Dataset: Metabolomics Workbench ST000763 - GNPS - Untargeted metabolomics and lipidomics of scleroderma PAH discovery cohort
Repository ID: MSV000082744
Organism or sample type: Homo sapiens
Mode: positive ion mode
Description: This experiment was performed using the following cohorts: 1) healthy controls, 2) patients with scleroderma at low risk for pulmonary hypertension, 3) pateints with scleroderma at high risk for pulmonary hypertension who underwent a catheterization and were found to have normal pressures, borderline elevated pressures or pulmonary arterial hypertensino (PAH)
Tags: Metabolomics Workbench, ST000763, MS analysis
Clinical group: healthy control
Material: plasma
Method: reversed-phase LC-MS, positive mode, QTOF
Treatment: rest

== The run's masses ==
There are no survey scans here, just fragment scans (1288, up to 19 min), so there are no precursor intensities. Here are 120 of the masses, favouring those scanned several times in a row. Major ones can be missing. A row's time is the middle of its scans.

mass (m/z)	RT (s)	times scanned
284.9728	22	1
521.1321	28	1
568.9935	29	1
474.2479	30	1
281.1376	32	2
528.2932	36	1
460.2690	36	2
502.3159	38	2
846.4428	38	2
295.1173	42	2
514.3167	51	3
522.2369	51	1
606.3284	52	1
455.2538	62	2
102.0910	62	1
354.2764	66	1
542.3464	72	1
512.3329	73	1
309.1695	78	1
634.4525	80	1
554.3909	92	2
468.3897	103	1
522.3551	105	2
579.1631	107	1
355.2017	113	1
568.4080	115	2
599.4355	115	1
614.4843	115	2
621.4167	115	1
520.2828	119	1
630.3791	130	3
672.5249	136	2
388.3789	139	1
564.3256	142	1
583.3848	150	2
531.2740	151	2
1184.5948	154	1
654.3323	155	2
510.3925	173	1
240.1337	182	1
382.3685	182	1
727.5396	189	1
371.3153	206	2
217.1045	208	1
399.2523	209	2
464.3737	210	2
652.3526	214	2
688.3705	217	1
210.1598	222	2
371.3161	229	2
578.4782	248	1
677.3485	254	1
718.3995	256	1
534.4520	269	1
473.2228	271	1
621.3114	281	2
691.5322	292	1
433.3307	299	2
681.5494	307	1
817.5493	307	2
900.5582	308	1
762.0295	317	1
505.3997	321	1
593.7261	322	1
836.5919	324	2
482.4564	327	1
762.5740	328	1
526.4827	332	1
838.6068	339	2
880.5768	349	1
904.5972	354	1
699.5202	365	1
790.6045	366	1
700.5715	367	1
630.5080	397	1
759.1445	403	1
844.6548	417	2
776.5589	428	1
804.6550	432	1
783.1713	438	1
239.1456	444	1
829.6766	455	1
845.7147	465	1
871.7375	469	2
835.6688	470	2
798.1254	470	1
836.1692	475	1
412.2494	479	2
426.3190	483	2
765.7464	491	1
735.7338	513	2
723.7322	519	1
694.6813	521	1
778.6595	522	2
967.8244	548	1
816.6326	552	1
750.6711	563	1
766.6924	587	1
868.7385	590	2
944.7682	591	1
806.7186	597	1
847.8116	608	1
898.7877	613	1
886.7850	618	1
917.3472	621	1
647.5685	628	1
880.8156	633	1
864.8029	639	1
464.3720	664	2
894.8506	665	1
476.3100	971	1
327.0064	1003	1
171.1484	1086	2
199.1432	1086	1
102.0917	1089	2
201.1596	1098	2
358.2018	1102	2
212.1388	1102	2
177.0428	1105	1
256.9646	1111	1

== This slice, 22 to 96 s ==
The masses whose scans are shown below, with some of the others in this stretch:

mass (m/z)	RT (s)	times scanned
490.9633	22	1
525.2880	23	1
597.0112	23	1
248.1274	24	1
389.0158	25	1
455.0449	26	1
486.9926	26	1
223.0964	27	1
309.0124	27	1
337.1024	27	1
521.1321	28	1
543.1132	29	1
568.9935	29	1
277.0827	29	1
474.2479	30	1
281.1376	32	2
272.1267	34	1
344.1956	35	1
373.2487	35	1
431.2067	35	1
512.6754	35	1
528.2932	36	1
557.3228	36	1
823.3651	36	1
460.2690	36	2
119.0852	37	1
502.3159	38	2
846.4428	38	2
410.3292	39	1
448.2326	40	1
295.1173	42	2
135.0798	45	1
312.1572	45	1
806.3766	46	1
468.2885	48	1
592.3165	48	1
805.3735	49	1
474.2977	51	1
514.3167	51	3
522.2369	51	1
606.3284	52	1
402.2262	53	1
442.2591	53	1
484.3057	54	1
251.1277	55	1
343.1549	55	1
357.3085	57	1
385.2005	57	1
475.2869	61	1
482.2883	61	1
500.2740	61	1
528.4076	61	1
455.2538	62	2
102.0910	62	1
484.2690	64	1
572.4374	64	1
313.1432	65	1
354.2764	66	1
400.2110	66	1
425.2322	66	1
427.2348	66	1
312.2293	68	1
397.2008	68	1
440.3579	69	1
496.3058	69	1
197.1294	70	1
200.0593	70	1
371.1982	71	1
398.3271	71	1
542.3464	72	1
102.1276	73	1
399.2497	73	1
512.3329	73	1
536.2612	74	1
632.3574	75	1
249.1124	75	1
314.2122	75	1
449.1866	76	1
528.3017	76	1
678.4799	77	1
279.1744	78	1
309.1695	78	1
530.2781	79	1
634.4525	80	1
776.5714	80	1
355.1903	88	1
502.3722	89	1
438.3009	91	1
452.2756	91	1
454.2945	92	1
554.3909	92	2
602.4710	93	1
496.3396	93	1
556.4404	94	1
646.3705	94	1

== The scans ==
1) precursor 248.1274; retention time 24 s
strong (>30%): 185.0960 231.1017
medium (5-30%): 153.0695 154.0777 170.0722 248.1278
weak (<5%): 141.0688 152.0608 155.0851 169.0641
The ion is C14H18NO3+. Estimated probability 1.00. Likely class: Naphthalenes.
Peaks:
m/z 248.1278 C14H18NO3+ (precursor)
m/z 231.1017 C14H15O3+
m/z 185.0960 C13H13O+
m/z 170.0722 C12H10O+•
m/z 153.0695 C12H9+

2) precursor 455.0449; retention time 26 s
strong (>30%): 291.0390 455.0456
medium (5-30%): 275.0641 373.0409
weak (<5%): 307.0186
Formula candidates: C12H16N4O13P+ 0.23. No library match.

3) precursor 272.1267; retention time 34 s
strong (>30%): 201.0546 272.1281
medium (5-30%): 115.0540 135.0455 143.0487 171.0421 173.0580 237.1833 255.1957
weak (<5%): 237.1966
The ion is C16H18NO3+. Estimated probability 0.92.
Peaks:
m/z 272.1281 C16H18NO3+ (precursor)
m/z 201.0546 C12H9O3+
m/z 143.0487 C10H7O+
m/z 135.0455 C8H7O2+
m/z 115.0540 C9H7+

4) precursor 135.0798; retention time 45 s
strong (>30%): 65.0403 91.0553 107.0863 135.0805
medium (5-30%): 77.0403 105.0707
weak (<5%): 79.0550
Ion C9H11O+, likely [M+H]+ of C9H10O; structure open. Estimated probability 0.97.
Possible structures for C9H10O [M+H]+ (probability):
3,4-Dimethylbenzaldehyde, Cc1ccc(C=O)cc1C: 0.10
2,4-Dimethylbenzaldehyde, Cc1ccc(C=O)c(C)c1: 0.10
something else: 0.80
Peaks:
m/z 135.0805 C9H11O+ (precursor)
m/z 107.0863 C8H11+
m/z 105.0707 C8H9+
m/z 91.0553 C7H7+
m/z 79.0550 C6H7+

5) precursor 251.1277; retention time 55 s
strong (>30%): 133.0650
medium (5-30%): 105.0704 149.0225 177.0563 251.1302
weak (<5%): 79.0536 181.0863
Tentative composition C14H19O4+. Estimated probability 0.81. Likely class: Benzene and substituted derivatives.
Peaks:
m/z 251.1302 C14H19O4+ (precursor)
m/z 177.0563 C10H9O3+
m/z 133.0650 C9H9O+
m/z 105.0704 C8H9+

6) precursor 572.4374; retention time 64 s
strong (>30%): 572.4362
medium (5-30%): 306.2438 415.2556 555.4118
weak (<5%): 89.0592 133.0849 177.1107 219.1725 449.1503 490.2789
The ion is C28H62NO10+. Estimated probability 0.98.
Peaks:
m/z 572.4362 C28H62NO10+ (precursor)
m/z 555.4118 C28H59O10+
m/z 415.2556 C18H39O10+
m/z 306.2438 C19H32NO2+
m/z 89.0592 C4H9O2+

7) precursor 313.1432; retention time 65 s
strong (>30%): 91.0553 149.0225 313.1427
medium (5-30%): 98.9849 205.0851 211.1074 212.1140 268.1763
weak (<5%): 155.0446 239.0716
The ion is C19H21O4+. This scan alone may not settle the call.

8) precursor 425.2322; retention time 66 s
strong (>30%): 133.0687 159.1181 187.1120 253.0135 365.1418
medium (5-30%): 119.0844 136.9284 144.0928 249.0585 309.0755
Tentative composition C26H33O5+.

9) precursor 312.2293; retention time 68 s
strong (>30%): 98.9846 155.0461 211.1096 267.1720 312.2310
Ion C14H35NO4P+, likely [M+NH4]+ of C14H31O4P; structure open. Estimated probability 0.70. Likely class: Organic phosphoric acids and derivatives.
Possible structures for C14H31O4P [M+NH4]+ (probability):
dibutyl hexyl phosphate, CCCCCCOP(=O)(OCCCC)OCCCC: 0.11
butyl ethyl octyl phosphate, CCCCCCCCOP(=O)(OCC)OCCCC: 0.04
something else: 0.85
Peaks:
m/z 312.2310 C14H35NO4P+ (precursor)
m/z 267.1720 C12H28O4P+
m/z 211.1096 C8H20O4P+
m/z 98.9846 H4O4P+

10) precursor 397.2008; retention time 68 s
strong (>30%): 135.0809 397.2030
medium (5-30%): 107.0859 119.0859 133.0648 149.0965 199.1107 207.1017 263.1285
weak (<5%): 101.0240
Tentative composition C24H29O5+. Estimated probability 0.58.
Possible structures for C24H30O6 [M+H-H2O]+ (probability):
Dimethyldibenzylidene sorbitol, Cc1ccc(C2OC3COC(c4ccc(C)c(C)c4)OC3C(C(O)CO)O2)cc1C: 0.10
Cc1cc(C)cc(C2OC3COC(c4cc(C)cc(C)c4)OC3C(C(O)CO)O2)c1: 0.03
something else: 0.87
Peaks:
m/z 397.2030 C24H29O5+ (precursor)
m/z 263.1285 C15H19O4+
m/z 207.1017 C12H15O3+
m/z 149.0965 C10H13O+
m/z 135.0809 C9H11O+
m/z 133.0648 C9H9O+
m/z 119.0859 C9H11+
m/z 107.0859 C8H11+
m/z 101.0240 C4H5O3+

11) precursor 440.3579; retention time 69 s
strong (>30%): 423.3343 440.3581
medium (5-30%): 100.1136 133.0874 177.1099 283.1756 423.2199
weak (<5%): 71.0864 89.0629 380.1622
[M+NH4]+ of C22H46O7; a weak lead is CCCCCCCCCCOCCOCCOCCOCCOCCOCCO or something close to it. This scan alone may not settle the call. Estimated probability 0.51.
Peaks:
m/z 440.3581 C22H50NO7+ (precursor)
m/z 423.3343 C22H47O7+
m/z 283.1756 C12H27O7+
m/z 71.0864 C5H11+

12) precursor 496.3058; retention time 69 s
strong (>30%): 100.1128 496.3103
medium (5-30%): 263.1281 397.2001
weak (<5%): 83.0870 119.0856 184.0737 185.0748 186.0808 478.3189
Formula candidates: C30H42NO5+ 0.57; C23H47NO8P+ 0.15. Assuming C30H42NO5+: assigned ions: 397.2001 C24H29O5+, 263.1281 C15H19O4+, 119.0856 C9H11+, 100.1128 C6H14N+. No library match.

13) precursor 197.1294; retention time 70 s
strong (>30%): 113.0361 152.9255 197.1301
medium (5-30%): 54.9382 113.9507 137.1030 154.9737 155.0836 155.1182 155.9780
Tentative composition C10H17N2O2+. This scan alone may not settle the call.

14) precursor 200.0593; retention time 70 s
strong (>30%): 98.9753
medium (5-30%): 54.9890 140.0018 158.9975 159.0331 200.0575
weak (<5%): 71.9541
Probably not a sample metabolite as such: calcium adduct ion, CaC7H14NO3+. Estimated probability 0.58.

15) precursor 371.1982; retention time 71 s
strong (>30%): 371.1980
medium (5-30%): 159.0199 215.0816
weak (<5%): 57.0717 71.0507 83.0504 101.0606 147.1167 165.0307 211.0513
Likely metal adduct ion. Estimated probability 0.51.

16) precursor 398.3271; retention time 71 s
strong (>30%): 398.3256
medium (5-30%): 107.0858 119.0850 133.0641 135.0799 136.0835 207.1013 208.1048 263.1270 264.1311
Tentative composition C23H44NO4+. Estimated probability 0.57.
Peaks:
m/z 398.3256 C23H44NO4+ (precursor)
m/z 207.1013 C12H15O3+
m/z 135.0799 C9H11O+
m/z 133.0641 C9H9O+
m/z 119.0850 C9H11+
m/z 107.0858 C8H11+

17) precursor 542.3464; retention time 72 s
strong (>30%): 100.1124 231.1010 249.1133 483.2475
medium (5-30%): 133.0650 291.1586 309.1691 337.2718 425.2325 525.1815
Fragments with one fitting formula: 100.1124 C6H14N+. Formula: undetermined. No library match.

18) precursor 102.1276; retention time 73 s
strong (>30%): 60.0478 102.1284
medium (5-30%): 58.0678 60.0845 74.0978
Tentative composition C6H16N+.

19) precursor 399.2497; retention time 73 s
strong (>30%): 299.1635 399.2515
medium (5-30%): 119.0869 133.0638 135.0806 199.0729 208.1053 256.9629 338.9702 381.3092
Tentatively Tri(butoxyethyl)phosphate, CCCCOCCOP(=O)(OCCOCCCC)OCCOCCCC (C18H39O7P, [M+H]+).

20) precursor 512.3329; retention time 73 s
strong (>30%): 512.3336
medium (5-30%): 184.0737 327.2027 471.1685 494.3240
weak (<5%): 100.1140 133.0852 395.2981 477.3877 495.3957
Tentative composition C24H51NO8P+.

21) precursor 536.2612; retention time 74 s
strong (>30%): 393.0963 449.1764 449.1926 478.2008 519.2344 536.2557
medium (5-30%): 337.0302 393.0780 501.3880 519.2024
Mass differences fit NH3 to 519.2344. Formula: undetermined. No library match.

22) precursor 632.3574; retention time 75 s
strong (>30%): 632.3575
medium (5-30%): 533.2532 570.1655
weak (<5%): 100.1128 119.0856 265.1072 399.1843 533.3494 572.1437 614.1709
Fragments with one fitting formula: 119.0856 C9H11+, 100.1128 C6H14N+. Formula: undetermined. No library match.

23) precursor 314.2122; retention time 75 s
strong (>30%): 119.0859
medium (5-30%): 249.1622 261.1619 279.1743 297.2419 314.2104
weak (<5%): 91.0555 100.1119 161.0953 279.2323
Mass differences fit H2O + NH3 to 279.1743. Formula candidates: C20H28NO2+ 0.86. Top candidate: [M+H]+ of C20H27NO2. Assuming C20H28NO2+: assigned product ions: 279.1743 C20H23O+, 119.0859 C9H11+, 91.0555 C7H7+. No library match.

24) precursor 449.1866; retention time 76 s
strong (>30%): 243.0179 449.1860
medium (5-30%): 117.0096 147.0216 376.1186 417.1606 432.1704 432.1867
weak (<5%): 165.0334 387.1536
Mass differences fit CH4O to 417.1606. Formula: undetermined. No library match.

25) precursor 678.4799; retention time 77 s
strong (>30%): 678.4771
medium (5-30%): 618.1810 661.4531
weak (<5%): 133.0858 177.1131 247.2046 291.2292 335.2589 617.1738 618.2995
[M+NH4]+ of C35H64O11; a weak lead is CCCCCCCCCc1ccc(OCCOCCOCCOCCOCCOCCOCCOCCOCCOCCO)cc1 or something close to it. Estimated probability 0.50.
Possible structures for C35H64O11 [M+NH4]+ (probability):
CCCCCCCCCc1ccc(OCCOCCOCCOCCOCCOCCOCCOCCOCCOCCO)cc1: 0.42
CCCCCCCCCc1ccccc1OCCOCCOCCOCCOCCOCCOCCOCCOCCOCCO: 0.10
CCCCCCC(C)(C)c1ccc(OCCOCCOCCOCCOCCOCCOCCOCCOCCOCCO)cc1: 0.06
CCC(C)CCC(CC)c1ccc(OCCOCCOCCOCCOCCOCCOCCOCCOCCOCCO)cc1: 0.05
CC(C)CCCCCCc1ccc(OCCOCCOCCOCCOCCOCCOCCOCCOCCOCCO)cc1: 0.04
something else: 0.33
Peaks:
m/z 678.4771 C35H68NO11+ (precursor)
m/z 661.4531 C35H65O11+
m/z 335.2589 C21H35O3+
m/z 177.1131 C8H17O4+
m/z 133.0858 C6H13O3+

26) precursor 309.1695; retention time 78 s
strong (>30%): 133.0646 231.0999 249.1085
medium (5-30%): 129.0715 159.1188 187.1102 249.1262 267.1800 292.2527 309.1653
Tentative composition C17H25O5+. This scan alone may not settle the call.

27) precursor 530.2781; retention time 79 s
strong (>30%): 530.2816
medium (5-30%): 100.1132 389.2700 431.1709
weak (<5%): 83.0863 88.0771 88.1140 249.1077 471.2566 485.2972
Fragments with one fitting formula: 100.1132 C6H14N+, 83.0863 C6H11+. Formula: undetermined. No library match.

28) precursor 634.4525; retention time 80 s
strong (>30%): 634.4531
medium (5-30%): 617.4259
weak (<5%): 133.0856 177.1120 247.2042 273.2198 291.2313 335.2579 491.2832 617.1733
Tentatively Nonoxynol-9, CCCCCCCCCc1ccc(OCCOCCOCCOCCOCCOCCOCCOCCOCCO)cc1 (C33H60O10, [M+NH4]+). Estimated probability 0.63.
Possible structures for C33H60O10 [M+NH4]+ (probability):
Nonoxynol-9, CCCCCCCCCc1ccc(OCCOCCOCCOCCOCCOCCOCCOCCOCCO)cc1: 0.63
CCC(C)CCC(CC)c1ccc(OCCOCCOCCOCCOCCOCCOCCOCCOCCO)cc1: 0.07
CCC(C)CC(C)(CC)c1ccc(OCCOCCOCCOCCOCCOCCOCCOCCOCCO)cc1: 0.06
CCCCCCC(C)(C)c1ccc(OCCOCCOCCOCCOCCOCCOCCOCCOCCO)cc1: 0.04
something else: 0.20
Peaks:
m/z 634.4531 C33H64NO10+ (precursor)
m/z 617.4259 C33H61O10+
m/z 491.2832 C24H43O10+
m/z 335.2579 C21H35O3+
m/z 291.2313 C19H31O2+
m/z 177.1120 C8H17O4+
m/z 133.0856 C6H13O3+

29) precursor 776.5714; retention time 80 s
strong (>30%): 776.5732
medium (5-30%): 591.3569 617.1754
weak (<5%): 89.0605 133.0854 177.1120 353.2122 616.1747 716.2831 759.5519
Tentative composition C38H82NO14+. This spectrum alone may not be enough to confirm it. Estimated probability 0.56.
Possible structures for C38H78O14 [M+NH4]+ (probability):
CCCCCCCCCCCCOCCOCCOCCOCCOCCOCCOCCOCCOCCOCCOCCOCCOCCO: 0.20
something else: 0.80
Peaks:
m/z 776.5732 C38H82NO14+ (precursor)
m/z 759.5519 C38H79O14+
m/z 591.3569 C26H55O14+
m/z 353.2122 C23H29O3+
m/z 177.1120 C8H17O4+
m/z 133.0854 C6H13O3+
m/z 89.0605 C4H9O2+

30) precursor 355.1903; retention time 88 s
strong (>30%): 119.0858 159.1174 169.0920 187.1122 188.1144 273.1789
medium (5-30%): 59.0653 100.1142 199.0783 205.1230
Fragments with one fitting formula: 159.1174 C12H15+, 119.0858 C9H11+. Formula: undetermined. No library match.

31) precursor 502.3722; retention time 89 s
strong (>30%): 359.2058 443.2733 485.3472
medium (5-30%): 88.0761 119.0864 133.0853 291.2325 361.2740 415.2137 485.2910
Mass differences fit NH3 to 485.3472. Fragments with one fitting formula: 119.0864 C9H11+, 88.0761 C4H10NO+. Formula: undetermined. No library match.

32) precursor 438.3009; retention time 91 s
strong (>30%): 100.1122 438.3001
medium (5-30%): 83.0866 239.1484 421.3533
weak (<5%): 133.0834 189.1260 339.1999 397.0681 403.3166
Fragments with one fitting formula: 100.1122 C6H14N+, 83.0866 C6H11+. Formula: undetermined. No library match.

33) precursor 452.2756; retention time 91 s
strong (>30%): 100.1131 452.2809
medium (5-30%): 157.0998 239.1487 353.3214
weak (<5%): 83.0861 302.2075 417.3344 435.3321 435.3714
Fragments with one fitting formula: 100.1131 C6H14N+, 83.0861 C6H11+. Formula: undetermined. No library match.

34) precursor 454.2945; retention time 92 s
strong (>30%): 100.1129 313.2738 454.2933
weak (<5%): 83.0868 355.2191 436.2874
Tentatively the lipid LPE 16:0 (C21H44NO7P, [M+H]+). This scan alone may not settle the call. Estimated probability 0.55.
Peaks:
m/z 454.2933 C21H45NO7P+ (precursor)
m/z 313.2738 C19H37O3+
m/z 100.1129 C6H14N+
m/z 83.0868 C6H11+

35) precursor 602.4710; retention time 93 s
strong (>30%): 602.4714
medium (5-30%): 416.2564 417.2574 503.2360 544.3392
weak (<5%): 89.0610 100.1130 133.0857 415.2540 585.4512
Fragments with one fitting formula: 100.1130 C6H14N+, 89.0610 C4H9O2+. Formula: undetermined. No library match.

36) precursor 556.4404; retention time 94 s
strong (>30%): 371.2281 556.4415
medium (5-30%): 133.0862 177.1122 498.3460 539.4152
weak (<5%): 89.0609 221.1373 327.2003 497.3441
[M+NH4]+ of C28H58O9; probably Octaethylene glycol monododecyl ether, CCCCCCCCCCCCOCCOCCOCCOCCOCCOCCOCCOCCO or a near isomer. Estimated probability 0.72.
Peaks:
m/z 556.4415 C28H62NO9+ (precursor)
m/z 539.4152 C28H59O9+
m/z 371.2281 C16H35O9+
m/z 327.2003 C14H31O8+
m/z 177.1122 C8H17O4+
m/z 133.0862 C6H13O3+
m/z 89.0609 C4H9O2+

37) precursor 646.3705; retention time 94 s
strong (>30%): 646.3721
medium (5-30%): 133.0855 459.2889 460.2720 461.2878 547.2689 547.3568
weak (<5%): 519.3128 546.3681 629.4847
Formula: undetermined. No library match.

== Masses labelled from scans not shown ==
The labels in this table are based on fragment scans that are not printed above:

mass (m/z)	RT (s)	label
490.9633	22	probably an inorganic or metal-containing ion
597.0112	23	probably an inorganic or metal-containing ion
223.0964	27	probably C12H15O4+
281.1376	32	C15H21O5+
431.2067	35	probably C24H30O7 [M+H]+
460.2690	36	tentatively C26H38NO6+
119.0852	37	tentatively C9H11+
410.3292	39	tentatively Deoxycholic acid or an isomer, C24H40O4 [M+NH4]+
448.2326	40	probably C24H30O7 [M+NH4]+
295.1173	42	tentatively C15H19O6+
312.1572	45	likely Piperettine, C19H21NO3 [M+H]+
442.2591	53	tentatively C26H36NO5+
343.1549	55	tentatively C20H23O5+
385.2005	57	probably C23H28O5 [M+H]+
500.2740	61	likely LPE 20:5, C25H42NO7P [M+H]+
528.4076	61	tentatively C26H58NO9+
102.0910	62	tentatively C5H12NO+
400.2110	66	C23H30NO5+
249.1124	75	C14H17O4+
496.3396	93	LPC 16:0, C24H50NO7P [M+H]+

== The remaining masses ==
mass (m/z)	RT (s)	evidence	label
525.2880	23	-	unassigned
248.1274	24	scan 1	C14H18NO3+
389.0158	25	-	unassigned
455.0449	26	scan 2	unassigned
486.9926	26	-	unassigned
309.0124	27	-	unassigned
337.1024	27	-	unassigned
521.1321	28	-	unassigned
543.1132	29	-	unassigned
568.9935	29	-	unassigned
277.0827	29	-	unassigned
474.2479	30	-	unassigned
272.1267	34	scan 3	C16H18NO3+
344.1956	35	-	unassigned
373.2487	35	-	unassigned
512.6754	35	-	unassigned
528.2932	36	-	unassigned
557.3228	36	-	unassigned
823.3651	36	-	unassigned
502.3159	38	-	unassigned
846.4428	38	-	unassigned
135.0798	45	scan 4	probably C9H10O [M+H]+
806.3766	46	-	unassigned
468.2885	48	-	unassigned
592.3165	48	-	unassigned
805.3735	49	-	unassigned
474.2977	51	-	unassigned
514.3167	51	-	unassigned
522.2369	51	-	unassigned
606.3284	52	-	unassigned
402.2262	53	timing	probably [M+NH4]+ of the molecule that gives 385.2005 (C23H28O5)
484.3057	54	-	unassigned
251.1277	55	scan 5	tentatively C14H19O4+
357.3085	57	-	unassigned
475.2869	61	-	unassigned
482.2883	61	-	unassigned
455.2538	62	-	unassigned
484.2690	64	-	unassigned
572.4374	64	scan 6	C28H62NO10+
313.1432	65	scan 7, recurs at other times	probably C19H21O4+ (perhaps background, or a peak's tail)
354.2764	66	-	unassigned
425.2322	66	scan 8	tentatively C26H33O5+
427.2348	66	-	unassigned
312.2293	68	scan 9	probably C14H31O4P [M+NH4]+
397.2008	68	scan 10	tentatively C24H29O5+
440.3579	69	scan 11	tentatively CCCCCCCCCCOCCOCCOCCOCCOCCOCCO or an isomer, C22H46O7 [M+NH4]+, usually a lab contaminant
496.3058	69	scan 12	unassigned
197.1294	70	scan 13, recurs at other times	tentatively C10H17N2O2+ (perhaps background, or a peak's tail)
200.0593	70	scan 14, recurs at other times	probably a calcium adduct ion (perhaps background, or a peak's tail)
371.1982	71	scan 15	probably a metal adduct ion
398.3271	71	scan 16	tentatively C23H44NO4+
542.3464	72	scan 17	unassigned
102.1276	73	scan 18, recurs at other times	tentatively C6H16N+ (perhaps background, or a peak's tail)
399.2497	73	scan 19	tentatively Tri(butoxyethyl)phosphate, C18H39O7P [M+H]+, usually a lab contaminant
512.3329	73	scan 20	tentatively C24H51NO8P+
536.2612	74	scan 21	unassigned
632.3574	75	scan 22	unassigned
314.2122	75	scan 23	unassigned
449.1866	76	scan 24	unassigned
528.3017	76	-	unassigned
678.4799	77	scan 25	tentatively CCCCCCCCCc1ccc(OCCOCCOCCOCCOCCOCCOCCOCCOCCOCCO)cc1 or an isomer, C35H64O11 [M+NH4]+, usually a lab contaminant
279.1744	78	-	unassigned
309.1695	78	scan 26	tentatively C17H25O5+
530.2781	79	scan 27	unassigned
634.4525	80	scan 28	tentatively Nonoxynol-9, C33H60O10 [M+NH4]+, usually a lab contaminant
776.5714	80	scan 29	tentatively C38H82NO14+
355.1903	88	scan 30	unassigned
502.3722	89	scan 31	unassigned
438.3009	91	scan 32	unassigned
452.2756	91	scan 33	unassigned
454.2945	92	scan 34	tentatively LPE 16:0, C21H44NO7P [M+H]+
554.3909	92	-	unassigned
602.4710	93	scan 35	unassigned
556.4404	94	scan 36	likely Octaethylene glycol monododecyl ether or an isomer, C28H58O9 [M+NH4]+, usually a lab contaminant
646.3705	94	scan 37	unassigned

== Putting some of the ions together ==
- At 57 s, 2 masses probably come from one molecule, C23H28O5: 385.2005 [M+H]+ and 402.2262 [M+NH4]+.